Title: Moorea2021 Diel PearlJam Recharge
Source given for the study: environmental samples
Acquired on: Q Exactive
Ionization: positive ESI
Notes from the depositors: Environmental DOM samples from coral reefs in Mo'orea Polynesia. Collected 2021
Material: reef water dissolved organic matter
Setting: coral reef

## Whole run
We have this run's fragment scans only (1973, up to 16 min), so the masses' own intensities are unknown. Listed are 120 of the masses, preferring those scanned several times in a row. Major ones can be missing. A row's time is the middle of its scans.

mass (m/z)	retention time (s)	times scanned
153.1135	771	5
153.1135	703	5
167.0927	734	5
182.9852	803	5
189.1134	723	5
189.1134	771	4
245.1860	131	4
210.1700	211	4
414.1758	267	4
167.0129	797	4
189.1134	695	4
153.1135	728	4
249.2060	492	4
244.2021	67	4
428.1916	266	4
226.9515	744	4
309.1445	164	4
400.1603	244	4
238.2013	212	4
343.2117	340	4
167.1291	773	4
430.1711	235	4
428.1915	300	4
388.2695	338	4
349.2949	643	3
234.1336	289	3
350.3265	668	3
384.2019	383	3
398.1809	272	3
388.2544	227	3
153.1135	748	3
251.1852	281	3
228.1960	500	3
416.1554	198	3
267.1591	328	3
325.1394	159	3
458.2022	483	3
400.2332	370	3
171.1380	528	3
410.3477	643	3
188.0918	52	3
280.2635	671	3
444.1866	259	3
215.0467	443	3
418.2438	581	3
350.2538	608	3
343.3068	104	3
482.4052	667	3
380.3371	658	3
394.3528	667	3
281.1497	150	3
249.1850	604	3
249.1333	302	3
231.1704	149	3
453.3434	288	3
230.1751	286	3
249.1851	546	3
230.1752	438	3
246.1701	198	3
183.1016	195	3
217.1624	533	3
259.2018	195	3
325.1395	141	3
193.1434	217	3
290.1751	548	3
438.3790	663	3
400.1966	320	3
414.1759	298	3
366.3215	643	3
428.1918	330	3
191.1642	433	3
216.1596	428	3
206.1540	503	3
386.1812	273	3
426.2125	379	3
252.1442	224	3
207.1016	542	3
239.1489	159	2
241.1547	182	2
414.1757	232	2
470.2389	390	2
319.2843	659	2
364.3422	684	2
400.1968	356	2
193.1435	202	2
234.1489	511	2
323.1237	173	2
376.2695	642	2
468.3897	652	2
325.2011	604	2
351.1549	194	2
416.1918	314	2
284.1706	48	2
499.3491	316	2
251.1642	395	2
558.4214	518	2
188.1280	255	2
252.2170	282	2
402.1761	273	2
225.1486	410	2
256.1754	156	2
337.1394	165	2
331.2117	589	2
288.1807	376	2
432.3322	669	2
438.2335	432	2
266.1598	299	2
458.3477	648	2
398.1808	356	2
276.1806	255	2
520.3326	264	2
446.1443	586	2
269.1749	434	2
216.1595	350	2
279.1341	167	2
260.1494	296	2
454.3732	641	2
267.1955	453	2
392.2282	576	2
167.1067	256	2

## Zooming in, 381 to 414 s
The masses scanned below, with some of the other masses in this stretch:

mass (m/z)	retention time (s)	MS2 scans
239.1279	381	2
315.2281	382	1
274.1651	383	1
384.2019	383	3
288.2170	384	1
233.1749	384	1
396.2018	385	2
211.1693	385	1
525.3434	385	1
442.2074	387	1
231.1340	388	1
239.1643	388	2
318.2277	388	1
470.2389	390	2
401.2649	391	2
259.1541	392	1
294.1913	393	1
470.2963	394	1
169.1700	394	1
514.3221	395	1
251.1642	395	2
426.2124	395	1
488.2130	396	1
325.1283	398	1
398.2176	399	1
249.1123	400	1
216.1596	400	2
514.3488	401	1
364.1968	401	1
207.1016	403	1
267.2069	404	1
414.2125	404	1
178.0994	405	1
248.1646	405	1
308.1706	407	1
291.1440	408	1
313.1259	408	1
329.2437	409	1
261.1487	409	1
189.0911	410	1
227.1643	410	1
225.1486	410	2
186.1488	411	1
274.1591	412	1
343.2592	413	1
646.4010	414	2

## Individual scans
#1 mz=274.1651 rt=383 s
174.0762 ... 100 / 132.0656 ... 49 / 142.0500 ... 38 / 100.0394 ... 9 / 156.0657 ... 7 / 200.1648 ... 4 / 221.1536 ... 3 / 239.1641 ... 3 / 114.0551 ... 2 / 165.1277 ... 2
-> Best ion formula, uncertain: C13H24NO5+. Confidence 0.83. Likely class: Carboxylic acids and derivatives.
Fragment ions:
- 100.0394: C4H6NO2+
- 132.0656: C5H10NO3+
- 142.0500: C6H8NO3+
- 156.0657: C7H10NO3+
- 174.0762: C7H12NO4+

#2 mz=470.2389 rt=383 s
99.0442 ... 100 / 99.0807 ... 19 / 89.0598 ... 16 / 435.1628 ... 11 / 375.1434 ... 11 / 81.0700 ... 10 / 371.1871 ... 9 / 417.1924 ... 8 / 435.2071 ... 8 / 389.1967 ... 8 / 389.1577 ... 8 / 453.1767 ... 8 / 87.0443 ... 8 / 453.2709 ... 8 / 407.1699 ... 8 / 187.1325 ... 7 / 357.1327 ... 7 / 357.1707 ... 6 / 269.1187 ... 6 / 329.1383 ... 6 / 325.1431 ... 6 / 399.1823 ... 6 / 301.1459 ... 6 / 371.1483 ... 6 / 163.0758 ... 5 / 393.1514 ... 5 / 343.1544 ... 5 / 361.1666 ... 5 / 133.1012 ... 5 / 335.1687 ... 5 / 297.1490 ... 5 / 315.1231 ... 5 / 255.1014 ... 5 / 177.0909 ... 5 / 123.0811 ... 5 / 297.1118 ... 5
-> C23H36NO9+; most likely C23H32O9 as [M+NH4]+. No structure assigned. Confidence 0.86.
Fragment ions:
- 81.0700: C6H9+
- 87.0443: C4H7O2+
- 89.0598: C4H9O2+
- 99.0442: C5H7O2+
- 99.0807: C6H11O+
- 123.0811: C8H11O+
- 133.1012: C10H13+
- 163.0758: C10H11O2+
- 177.0909: C11H13O2+
- 187.1325: C10H19O3+
- 255.1014: C16H15O3+
- 325.1431: C20H21O4+
- 343.1544: C20H23O5+
- 357.1327: C20H21O6+
- 357.1707: C21H25O5+
- 371.1483: C21H23O6+
- 375.1434: C20H23O7+
- 389.1967: C22H29O6+
- 407.1699: C21H27O8+

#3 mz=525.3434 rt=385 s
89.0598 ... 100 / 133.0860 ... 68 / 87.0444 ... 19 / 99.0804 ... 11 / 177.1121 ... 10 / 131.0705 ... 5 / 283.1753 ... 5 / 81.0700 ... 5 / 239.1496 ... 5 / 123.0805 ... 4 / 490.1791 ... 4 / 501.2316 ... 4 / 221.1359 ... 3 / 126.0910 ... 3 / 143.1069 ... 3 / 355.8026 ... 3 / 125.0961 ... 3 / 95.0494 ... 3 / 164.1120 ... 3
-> Low-mass fragments fit 133.0860 C6H13O3+, 131.0705 C6H11O3+, 99.0804 C6H11O+, 89.0598 C4H9O2+, 87.0444 C4H7O2+. Candidate ion formulas, none certain: C29H49O8+ 0.22.

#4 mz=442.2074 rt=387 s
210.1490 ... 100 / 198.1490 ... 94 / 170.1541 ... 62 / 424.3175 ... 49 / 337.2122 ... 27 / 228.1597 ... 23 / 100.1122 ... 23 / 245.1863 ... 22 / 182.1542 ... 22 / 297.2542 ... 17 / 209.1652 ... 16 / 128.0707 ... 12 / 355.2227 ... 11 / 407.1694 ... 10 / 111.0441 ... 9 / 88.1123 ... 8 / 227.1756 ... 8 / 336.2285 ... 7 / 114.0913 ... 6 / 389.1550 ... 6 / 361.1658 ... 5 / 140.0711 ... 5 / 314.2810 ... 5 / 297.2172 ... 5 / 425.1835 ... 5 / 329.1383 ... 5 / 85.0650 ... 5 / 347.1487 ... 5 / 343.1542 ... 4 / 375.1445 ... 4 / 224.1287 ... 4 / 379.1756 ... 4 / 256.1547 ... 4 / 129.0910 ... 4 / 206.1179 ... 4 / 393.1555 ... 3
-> Best ion formula, uncertain: C21H32NO9+. Confidence 0.75.
Fragment ions:
- 85.0650: C5H9O+
- 111.0441: C6H7O2+
- 170.1541: C10H20NO+
- 182.1542: C11H20NO+
- 198.1490: C11H20NO2+
- 210.1490: C12H20NO2+
- 224.1287: C12H18NO3+
- 228.1597: C12H22NO3+
- 256.1547: C13H22NO4+
- 329.1383: C19H21O5+
- 343.1542: C20H23O5+
- 347.1487: C19H23O6+
- 361.1658: C20H25O6+
- 375.1445: C20H23O7+
- 379.1756: C20H27O7+ loss of CH5NO2
- 407.1694: C21H27O8+ loss of H2O + NH3

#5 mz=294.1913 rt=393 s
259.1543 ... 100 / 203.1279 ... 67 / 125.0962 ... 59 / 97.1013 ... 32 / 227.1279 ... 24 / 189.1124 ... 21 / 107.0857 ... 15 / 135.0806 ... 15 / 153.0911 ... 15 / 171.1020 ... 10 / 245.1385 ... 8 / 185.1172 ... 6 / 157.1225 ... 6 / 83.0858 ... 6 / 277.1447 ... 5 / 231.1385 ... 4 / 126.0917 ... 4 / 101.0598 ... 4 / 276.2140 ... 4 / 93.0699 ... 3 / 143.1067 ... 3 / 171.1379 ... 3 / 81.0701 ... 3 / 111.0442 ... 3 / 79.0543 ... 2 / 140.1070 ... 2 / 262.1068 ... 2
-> C13H28NO6+; most likely C13H24O6 as [M+NH4]+. No structure assigned. Confidence 0.97.
Fragment ions:
- 83.0858: C6H11+
- 97.1013: C7H13+
- 107.0857: C8H11+
- 125.0962: C8H13O+
- 135.0806: C9H11O+
- 153.0911: C9H13O2+
- 157.1225: C9H17O2+
- 185.1172: C10H17O3+
- 189.1124: C9H17O4+
- 203.1279: C10H19O4+ loss of C3H9NO2
- 227.1279: C12H19O4+
- 245.1385: C12H21O5+
- 259.1543: C13H23O5+ loss of H2O + NH3
Ranked candidates for C13H24O6 [M+NH4]+:
- 9-O-(2,3-dihydroxypropyl) 1-O-methyl nonanedioate, COC(=O)CCCCCCCC(=O)OCC(O)CO (in silico), p=0.09
- COC(=O)CCCCCCCC(=O)OC(CO)CO (in silico), p=0.03
- not listed, p=0.88

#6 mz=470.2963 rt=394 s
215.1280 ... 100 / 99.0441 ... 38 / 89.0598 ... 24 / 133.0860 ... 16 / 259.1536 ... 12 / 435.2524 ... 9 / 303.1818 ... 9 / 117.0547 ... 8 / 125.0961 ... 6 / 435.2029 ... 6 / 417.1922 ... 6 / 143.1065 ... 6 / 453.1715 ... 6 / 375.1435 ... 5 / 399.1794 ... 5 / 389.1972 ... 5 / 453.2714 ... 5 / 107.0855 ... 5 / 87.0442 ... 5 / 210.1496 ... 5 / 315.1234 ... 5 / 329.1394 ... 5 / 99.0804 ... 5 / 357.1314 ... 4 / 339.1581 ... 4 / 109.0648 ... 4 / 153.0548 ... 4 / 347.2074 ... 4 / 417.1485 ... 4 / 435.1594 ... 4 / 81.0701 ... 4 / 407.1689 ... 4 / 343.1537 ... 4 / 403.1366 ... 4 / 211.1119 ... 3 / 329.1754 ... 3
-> C21H44NO10+; most likely C21H40O10 as [M+NH4]+. No structure assigned. Confidence 0.93.
Fragment ions:
- 87.0442: C4H7O2+
- 89.0598: C4H9O2+
- 99.0441: C5H7O2+
- 99.0804: C6H11O+
- 107.0855: C8H11+
- 109.0648: C7H9O+
- 117.0547: C5H9O3+
- 125.0961: C8H13O+
- 133.0860: C6H13O3+
- 143.1065: C8H15O2+
- 153.0548: C8H9O3+
- 210.1496: C12H20NO2+
- 215.1280: C11H19O4+

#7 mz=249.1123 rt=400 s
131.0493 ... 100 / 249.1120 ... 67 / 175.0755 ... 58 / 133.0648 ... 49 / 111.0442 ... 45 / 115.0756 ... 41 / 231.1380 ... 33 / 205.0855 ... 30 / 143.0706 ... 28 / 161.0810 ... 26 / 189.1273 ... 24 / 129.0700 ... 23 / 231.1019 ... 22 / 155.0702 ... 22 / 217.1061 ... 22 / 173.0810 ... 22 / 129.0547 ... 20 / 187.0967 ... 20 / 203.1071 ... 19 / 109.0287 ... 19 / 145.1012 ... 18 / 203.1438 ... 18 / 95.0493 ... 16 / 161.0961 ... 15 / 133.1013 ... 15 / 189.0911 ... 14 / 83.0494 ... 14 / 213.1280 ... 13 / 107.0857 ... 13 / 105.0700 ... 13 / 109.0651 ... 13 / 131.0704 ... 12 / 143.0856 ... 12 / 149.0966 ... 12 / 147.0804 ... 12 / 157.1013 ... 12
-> The ion is C14H17O4+. Confidence 1.00.
Fragment ions:
- 83.0494: C5H7O+
- 95.0493: C6H7O+
- 105.0700: C8H9+
- 107.0857: C8H11+
- 109.0287: C6H5O2+
- 109.0651: C7H9O+
- 111.0442: C6H7O2+
- 115.0756: C6H11O2+
- 129.0547: C6H9O3+
- 129.0700: C10H9+
- 131.0493: C9H7O+
- 131.0704: C6H11O3+
- 133.0648: C9H9O+
- 133.1013: C10H13+
- 143.0706: C7H11O3+
- 143.0856: C11H11+
- 145.1012: C11H13+
- 147.0804: C10H11O+
- 149.0966: C10H13O+
- 155.0702: C8H11O3+ loss of C6H6O
- 157.1013: C12H13+ loss of C2H4O4
- 161.0810: C7H13O4+ loss of C7H4
- 161.0961: C11H13O+ loss of C3H4O3
- 173.0810: C8H13O4+ loss of C6H4
- 175.0755: C11H11O2+ loss of C3H6O2
- 189.0911: C12H13O2+ loss of C2H4O2
- 203.1071: C13H15O2+ loss of CH2O2
- 205.0855: C12H13O3+ loss of C2H4O
- 231.1019: C14H15O3+ loss of H2O
- 249.1120: C14H17O4+ precursor

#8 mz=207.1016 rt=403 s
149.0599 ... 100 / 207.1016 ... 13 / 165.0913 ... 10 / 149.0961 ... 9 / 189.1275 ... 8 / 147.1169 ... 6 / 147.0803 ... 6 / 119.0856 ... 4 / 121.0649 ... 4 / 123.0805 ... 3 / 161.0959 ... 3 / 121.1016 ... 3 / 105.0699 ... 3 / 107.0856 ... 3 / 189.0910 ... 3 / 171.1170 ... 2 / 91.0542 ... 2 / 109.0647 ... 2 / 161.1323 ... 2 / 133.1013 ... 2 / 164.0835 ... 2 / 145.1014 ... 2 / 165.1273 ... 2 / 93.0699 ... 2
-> The ion is C12H15O3+. Confidence 1.00.
Fragment ions:
- 119.0856: C9H11+ loss of C3H4O3
- 121.0649: C8H9O+ loss of C4H6O2
- 147.0803: C10H11O+ loss of C2H4O2
- 149.0599: C9H9O2+ loss of C3H6O
- 149.0961: C10H13O+ loss of C2H2O2
- 165.0913: C10H13O2+ loss of C2H2O
- 207.1016: C12H15O3+ precursor

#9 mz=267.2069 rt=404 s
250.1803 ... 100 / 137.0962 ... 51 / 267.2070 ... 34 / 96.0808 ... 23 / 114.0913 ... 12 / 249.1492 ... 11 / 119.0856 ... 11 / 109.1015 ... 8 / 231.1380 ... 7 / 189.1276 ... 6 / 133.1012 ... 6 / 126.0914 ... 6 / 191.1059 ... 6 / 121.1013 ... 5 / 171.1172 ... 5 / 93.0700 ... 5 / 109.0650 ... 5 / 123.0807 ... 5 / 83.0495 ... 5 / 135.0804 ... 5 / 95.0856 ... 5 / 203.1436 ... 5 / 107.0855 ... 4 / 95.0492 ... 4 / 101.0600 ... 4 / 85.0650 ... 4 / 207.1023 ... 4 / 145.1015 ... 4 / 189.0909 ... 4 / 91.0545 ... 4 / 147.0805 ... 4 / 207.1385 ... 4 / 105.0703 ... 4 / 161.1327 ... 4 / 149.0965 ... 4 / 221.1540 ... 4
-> The ion is C15H27N2O2+. Confidence 0.97.
Fragment ions:
- 83.0495: C5H7O+
- 85.0650: C5H9O+
- 91.0545: C7H7+
- 93.0700: C7H9+
- 95.0492: C6H7O+
- 95.0856: C7H11+
- 96.0808: C6H10N+
- 101.0600: C5H9O2+
- 107.0855: C8H11+
- 109.0650: C7H9O+
- 109.1015: C8H13+
- 114.0913: C6H12NO+
- 119.0856: C9H11+
- 121.1013: C9H13+
- 123.0807: C8H11O+
- 126.0914: C7H12NO+
- 133.1012: C10H13+
- 135.0804: C9H11O+
- 137.0962: C9H13O+
- 145.1015: C11H13+
- 171.1172: C13H15+
- 189.1276: C13H17O+
- 203.1436: C14H19O+
- 250.1803: C15H24NO2+ loss of NH3
- 267.2070: C15H27N2O2+ precursor

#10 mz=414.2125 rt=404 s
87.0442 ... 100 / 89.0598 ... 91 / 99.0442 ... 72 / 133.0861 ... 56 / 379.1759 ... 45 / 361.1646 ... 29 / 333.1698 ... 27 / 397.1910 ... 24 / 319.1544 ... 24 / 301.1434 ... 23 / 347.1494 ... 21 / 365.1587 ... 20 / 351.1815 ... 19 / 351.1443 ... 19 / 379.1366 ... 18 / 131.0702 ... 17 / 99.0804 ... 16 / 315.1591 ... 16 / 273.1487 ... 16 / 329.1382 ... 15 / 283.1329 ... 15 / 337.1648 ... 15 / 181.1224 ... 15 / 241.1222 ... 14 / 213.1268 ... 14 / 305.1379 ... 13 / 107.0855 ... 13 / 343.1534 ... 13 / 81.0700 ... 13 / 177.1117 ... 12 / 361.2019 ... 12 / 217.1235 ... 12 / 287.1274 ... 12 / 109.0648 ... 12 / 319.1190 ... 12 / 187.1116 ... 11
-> C20H32NO8+; most likely C20H28O8 as [M+NH4]+. No structure assigned. Confidence 0.96.
Fragment ions:
- 81.0700: C6H9+
- 87.0442: C4H7O2+
- 89.0598: C4H9O2+
- 99.0442: C5H7O2+
- 99.0804: C6H11O+
- 107.0855: C8H11+
- 109.0648: C7H9O+
- 131.0702: C6H11O3+
- 133.0861: C6H13O3+
- 177.1117: C8H17O4+
- 181.1224: C11H17O2+
- 187.1116: C13H15O+
- 213.1268: C15H17O+
- 273.1487: C17H21O3+
- 283.1329: C18H19O3+
- 287.1274: C17H19O4+
- 301.1434: C18H21O4+
- 305.1379: C17H21O5+
- 315.1591: C19H23O4+
- 319.1544: C18H23O5+
- 329.1382: C19H21O5+
- 333.1698: C19H25O5+
- 337.1648: C18H25O6+ loss of C2H7NO2
- 343.1534: C20H23O5+
- 347.1494: C19H23O6+
- 351.1443: C18H23O7+
- 351.1815: C19H27O6+ loss of CH5NO2
- 361.1646: C20H25O6+ loss of 2 H2O + NH3
- 365.1587: C19H25O7+
- 379.1759: C20H27O7+ loss of H2O + NH3

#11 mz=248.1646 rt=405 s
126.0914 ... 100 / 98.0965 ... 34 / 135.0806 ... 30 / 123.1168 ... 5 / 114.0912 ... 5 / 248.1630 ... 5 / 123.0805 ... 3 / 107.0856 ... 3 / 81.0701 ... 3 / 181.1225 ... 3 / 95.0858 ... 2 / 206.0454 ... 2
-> The ion is C15H22NO2+. Confidence 0.99.
Fragment ions:
- 98.0965: C6H12N+
- 114.0912: C6H12NO+
- 123.1168: C9H15+
- 126.0914: C7H12NO+
- 135.0806: C9H11O+
- 248.1630: C15H22NO2+ precursor

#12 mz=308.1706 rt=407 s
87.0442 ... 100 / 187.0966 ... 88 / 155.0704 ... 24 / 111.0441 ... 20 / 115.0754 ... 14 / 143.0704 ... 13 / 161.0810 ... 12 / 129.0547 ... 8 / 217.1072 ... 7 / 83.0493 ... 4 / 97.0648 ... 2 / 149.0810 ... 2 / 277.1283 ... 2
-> C13H26NO7+; most likely C13H22O7 as [M+NH4]+. No structure assigned. Confidence 0.99.
Fragment ions:
- 87.0442: C4H7O2+
- 111.0441: C6H7O2+
- 115.0754: C6H11O2+
- 129.0547: C6H9O3+
- 143.0704: C7H11O3+
- 155.0704: C8H11O3+
- 161.0810: C7H13O4+
- 187.0966: C9H15O4+
- 217.1072: C10H17O5+ loss of C3H9NO2
Ranked candidates for C13H22O7 [M+NH4]+:
- COC(=O)CCCCC(=O)OCCOCCOC(C)=O (in silico), p=0.11
- not listed, p=0.89

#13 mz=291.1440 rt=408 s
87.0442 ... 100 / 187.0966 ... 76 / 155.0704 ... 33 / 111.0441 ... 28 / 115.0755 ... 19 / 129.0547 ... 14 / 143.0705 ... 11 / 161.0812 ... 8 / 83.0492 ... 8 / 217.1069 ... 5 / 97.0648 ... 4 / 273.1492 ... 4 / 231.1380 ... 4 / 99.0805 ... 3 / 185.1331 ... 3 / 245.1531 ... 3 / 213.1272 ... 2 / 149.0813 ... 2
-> Elutes with scan 12, and the two masses fit one molecule, C13H22O7, as [M+NH4]+ there and [M+H]+ here. So this ion is probably C13H23O7+.
Fragment ions:
- 83.0492: C5H7O+
- 87.0442: C4H7O2+
- 111.0441: C6H7O2+
- 115.0755: C6H11O2+
- 129.0547: C6H9O3+
- 143.0705: C7H11O3+
- 155.0704: C8H11O3+
- 161.0812: C7H13O4+
- 187.0966: C9H15O4+
- 217.1069: C10H17O5+ loss of C3H6O2

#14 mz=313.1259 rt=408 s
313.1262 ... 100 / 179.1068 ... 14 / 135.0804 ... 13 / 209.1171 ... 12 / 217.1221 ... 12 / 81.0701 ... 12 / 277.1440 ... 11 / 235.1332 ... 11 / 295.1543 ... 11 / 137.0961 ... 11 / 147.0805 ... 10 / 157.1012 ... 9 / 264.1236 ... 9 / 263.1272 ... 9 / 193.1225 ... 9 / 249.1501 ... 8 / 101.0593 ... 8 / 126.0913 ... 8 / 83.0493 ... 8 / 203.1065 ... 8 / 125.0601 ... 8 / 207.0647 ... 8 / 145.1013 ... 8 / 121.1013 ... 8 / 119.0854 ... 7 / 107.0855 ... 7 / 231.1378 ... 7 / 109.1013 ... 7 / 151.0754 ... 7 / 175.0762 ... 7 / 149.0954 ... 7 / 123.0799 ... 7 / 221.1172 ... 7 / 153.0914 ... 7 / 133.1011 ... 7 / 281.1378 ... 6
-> Comes out with scan 12, and the two masses fit one molecule, C13H22O7, as [M+NH4]+ there and [M+Na]+ here. The ion is then C13H22NaO7+.
Fragment ions:
- 81.0701: C6H9+
- 83.0493: C5H7O+
- 101.0593: C5H9O2+
- 107.0855: C8H11+
- 109.1013: C8H13+
- 119.0854: C9H11+
- 121.1013: C9H13+
- 123.0799: C8H11O+
- 125.0601: C7H9O2+
- 133.1011: C10H13+
- 135.0804: C9H11O+
- 137.0961: C9H13O+
- 145.1013: C11H13+
- 147.0805: C10H11O+
- 149.0954: C10H13O+
- 151.0754: C9H11O2+
- 153.0914: C9H13O2+
- 157.1012: C12H13+
- 175.0762: C11H11O2+
- 179.1068: C11H15O2+
- 193.1225: C12H17O2+
- 207.0647: C11H11O4+
- 209.1171: C12H17O3+
- 221.1172: C13H17O3+
- 313.1262: C13H22NaO7+ precursor

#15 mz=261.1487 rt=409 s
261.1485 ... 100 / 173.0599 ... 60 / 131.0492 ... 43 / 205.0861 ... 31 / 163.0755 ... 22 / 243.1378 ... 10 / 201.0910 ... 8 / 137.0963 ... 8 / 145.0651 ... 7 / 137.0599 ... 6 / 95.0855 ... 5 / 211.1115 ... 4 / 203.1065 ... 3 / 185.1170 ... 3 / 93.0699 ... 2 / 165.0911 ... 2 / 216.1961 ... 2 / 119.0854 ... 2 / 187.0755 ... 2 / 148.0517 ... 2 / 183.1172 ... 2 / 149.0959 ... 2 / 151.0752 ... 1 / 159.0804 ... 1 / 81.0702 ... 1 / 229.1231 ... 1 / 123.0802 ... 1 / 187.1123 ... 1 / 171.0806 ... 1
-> The ion is C16H21O3+. Confidence 1.00.
Fragment ions:
- 93.0699: C7H9+
- 95.0855: C7H11+
- 131.0492: C9H7O+
- 137.0599: C8H9O2+
- 137.0963: C9H13O+
- 145.0651: C10H9O+
- 163.0755: C10H11O2+ loss of C6H10O
- 165.0911: C10H13O2+ loss of C6H8O
- 173.0599: C11H9O2+ loss of C5H12O
- 185.1170: C10H17O3+ loss of C6H4
- 201.0910: C13H13O2+ loss of C3H8O
- 203.1065: C13H15O2+ loss of C3H6O
- 205.0861: C12H13O3+ loss of C4H8
- 211.1115: C15H15O+
- 243.1378: C16H19O2+ loss of H2O
- 261.1485: C16H21O3+ precursor

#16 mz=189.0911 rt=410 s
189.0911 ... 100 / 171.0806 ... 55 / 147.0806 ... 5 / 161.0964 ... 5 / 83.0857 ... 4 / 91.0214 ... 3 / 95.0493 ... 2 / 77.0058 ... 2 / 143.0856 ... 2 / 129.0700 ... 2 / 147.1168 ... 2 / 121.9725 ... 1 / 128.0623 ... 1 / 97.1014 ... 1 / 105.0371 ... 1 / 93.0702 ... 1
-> The ion is C12H13O2+. Confidence 1.00.
Fragment ions:
- 95.0493: C6H7O+ loss of C6H6O
- 143.0856: C11H11+ loss of CH2O2
- 147.0806: C10H11O+ loss of C2H2O
- 161.0964: C11H13O+ loss of CO
- 171.0806: C12H11O+ loss of H2O
- 189.0911: C12H13O2+ precursor

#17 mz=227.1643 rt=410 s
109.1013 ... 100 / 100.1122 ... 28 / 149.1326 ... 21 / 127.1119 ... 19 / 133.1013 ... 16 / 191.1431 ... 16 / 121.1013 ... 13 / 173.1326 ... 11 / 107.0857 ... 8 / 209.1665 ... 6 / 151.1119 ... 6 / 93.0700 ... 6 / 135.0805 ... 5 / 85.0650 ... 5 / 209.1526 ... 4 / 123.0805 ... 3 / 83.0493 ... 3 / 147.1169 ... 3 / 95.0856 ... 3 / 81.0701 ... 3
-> The ion is C13H23O3+. Confidence 1.00.
Fragment ions:
- 85.0650: C5H9O+
- 93.0700: C7H9+
- 107.0857: C8H11+
- 109.1013: C8H13+
- 121.1013: C9H13+
- 127.1119: C8H15O+
- 133.1013: C10H13+
- 149.1326: C11H17+ loss of C2H6O3
- 151.1119: C10H15O+ loss of C3H8O2
- 173.1326: C13H17+ loss of 3 H2O
- 191.1431: C13H19O+ loss of 2 H2O

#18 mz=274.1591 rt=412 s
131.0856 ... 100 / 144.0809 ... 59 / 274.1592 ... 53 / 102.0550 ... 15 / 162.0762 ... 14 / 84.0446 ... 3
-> C20H20N+; most likely C20H19N as [M+H]+. No structure assigned. Confidence 0.94.
Fragment ions:
- 131.0856: C10H11+
- 144.0809: C10H10N+
- 274.1592: C20H20N+ precursor

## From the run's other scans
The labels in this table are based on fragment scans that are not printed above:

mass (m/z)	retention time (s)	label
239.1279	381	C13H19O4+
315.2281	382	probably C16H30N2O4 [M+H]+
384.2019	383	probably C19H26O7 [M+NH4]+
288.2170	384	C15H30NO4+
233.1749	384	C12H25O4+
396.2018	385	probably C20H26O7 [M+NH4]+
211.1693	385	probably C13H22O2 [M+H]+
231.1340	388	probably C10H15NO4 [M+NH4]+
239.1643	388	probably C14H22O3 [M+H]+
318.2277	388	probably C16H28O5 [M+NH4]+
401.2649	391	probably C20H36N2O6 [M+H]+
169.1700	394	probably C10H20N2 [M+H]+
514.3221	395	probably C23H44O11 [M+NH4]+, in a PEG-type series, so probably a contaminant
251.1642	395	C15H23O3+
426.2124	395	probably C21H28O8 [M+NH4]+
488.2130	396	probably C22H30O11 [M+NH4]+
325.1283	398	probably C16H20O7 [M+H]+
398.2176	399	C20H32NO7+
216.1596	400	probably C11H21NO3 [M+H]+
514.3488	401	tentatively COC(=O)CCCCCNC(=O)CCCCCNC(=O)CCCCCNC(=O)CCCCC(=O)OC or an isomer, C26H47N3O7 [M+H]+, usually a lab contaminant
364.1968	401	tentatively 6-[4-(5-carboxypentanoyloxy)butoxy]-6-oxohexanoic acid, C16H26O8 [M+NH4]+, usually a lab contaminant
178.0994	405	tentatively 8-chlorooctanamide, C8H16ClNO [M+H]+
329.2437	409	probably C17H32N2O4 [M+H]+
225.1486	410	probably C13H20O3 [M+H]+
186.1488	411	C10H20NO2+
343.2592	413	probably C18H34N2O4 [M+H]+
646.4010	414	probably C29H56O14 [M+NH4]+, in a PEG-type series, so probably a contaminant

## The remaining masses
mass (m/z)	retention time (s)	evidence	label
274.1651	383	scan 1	tentatively C13H24NO5+
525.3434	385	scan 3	not assigned
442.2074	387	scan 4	tentatively C21H32NO9+
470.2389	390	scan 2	probably C23H32O9 [M+NH4]+
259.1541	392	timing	probably [M+H-H2O]+ of the molecule that gives 294.1913 (C13H24O6)
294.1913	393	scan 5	probably C13H24O6 [M+NH4]+
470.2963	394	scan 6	probably C21H40O10 [M+NH4]+, in a PEG-type series, so probably a contaminant
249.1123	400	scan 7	C14H17O4+
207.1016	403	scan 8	C12H15O3+
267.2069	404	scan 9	C15H27N2O2+
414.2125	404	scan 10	probably C20H28O8 [M+NH4]+
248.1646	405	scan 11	C15H22NO2+
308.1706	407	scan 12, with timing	probably [M+NH4]+ of the molecule that gives 291.1440 (C13H22O7)
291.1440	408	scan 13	probably C13H22O7 [M+H]+
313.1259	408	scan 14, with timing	probably [M+Na]+ of the molecule that gives 291.1440 (C13H22O7)
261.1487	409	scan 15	C16H21O3+
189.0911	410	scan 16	C12H13O2+
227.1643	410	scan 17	C13H23O3+
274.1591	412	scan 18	probably C20H19N [M+H]+

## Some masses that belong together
- At 393 s, 2 masses probably come from one molecule, C13H24O6: 294.1913 [M+NH4]+ and 259.1541 [M+H-H2O]+.
- At 408 s, 3 masses probably come from one molecule, C13H22O7: 291.1440 [M+H]+, 313.1259 [M+Na]+ and 308.1706 [M+NH4]+.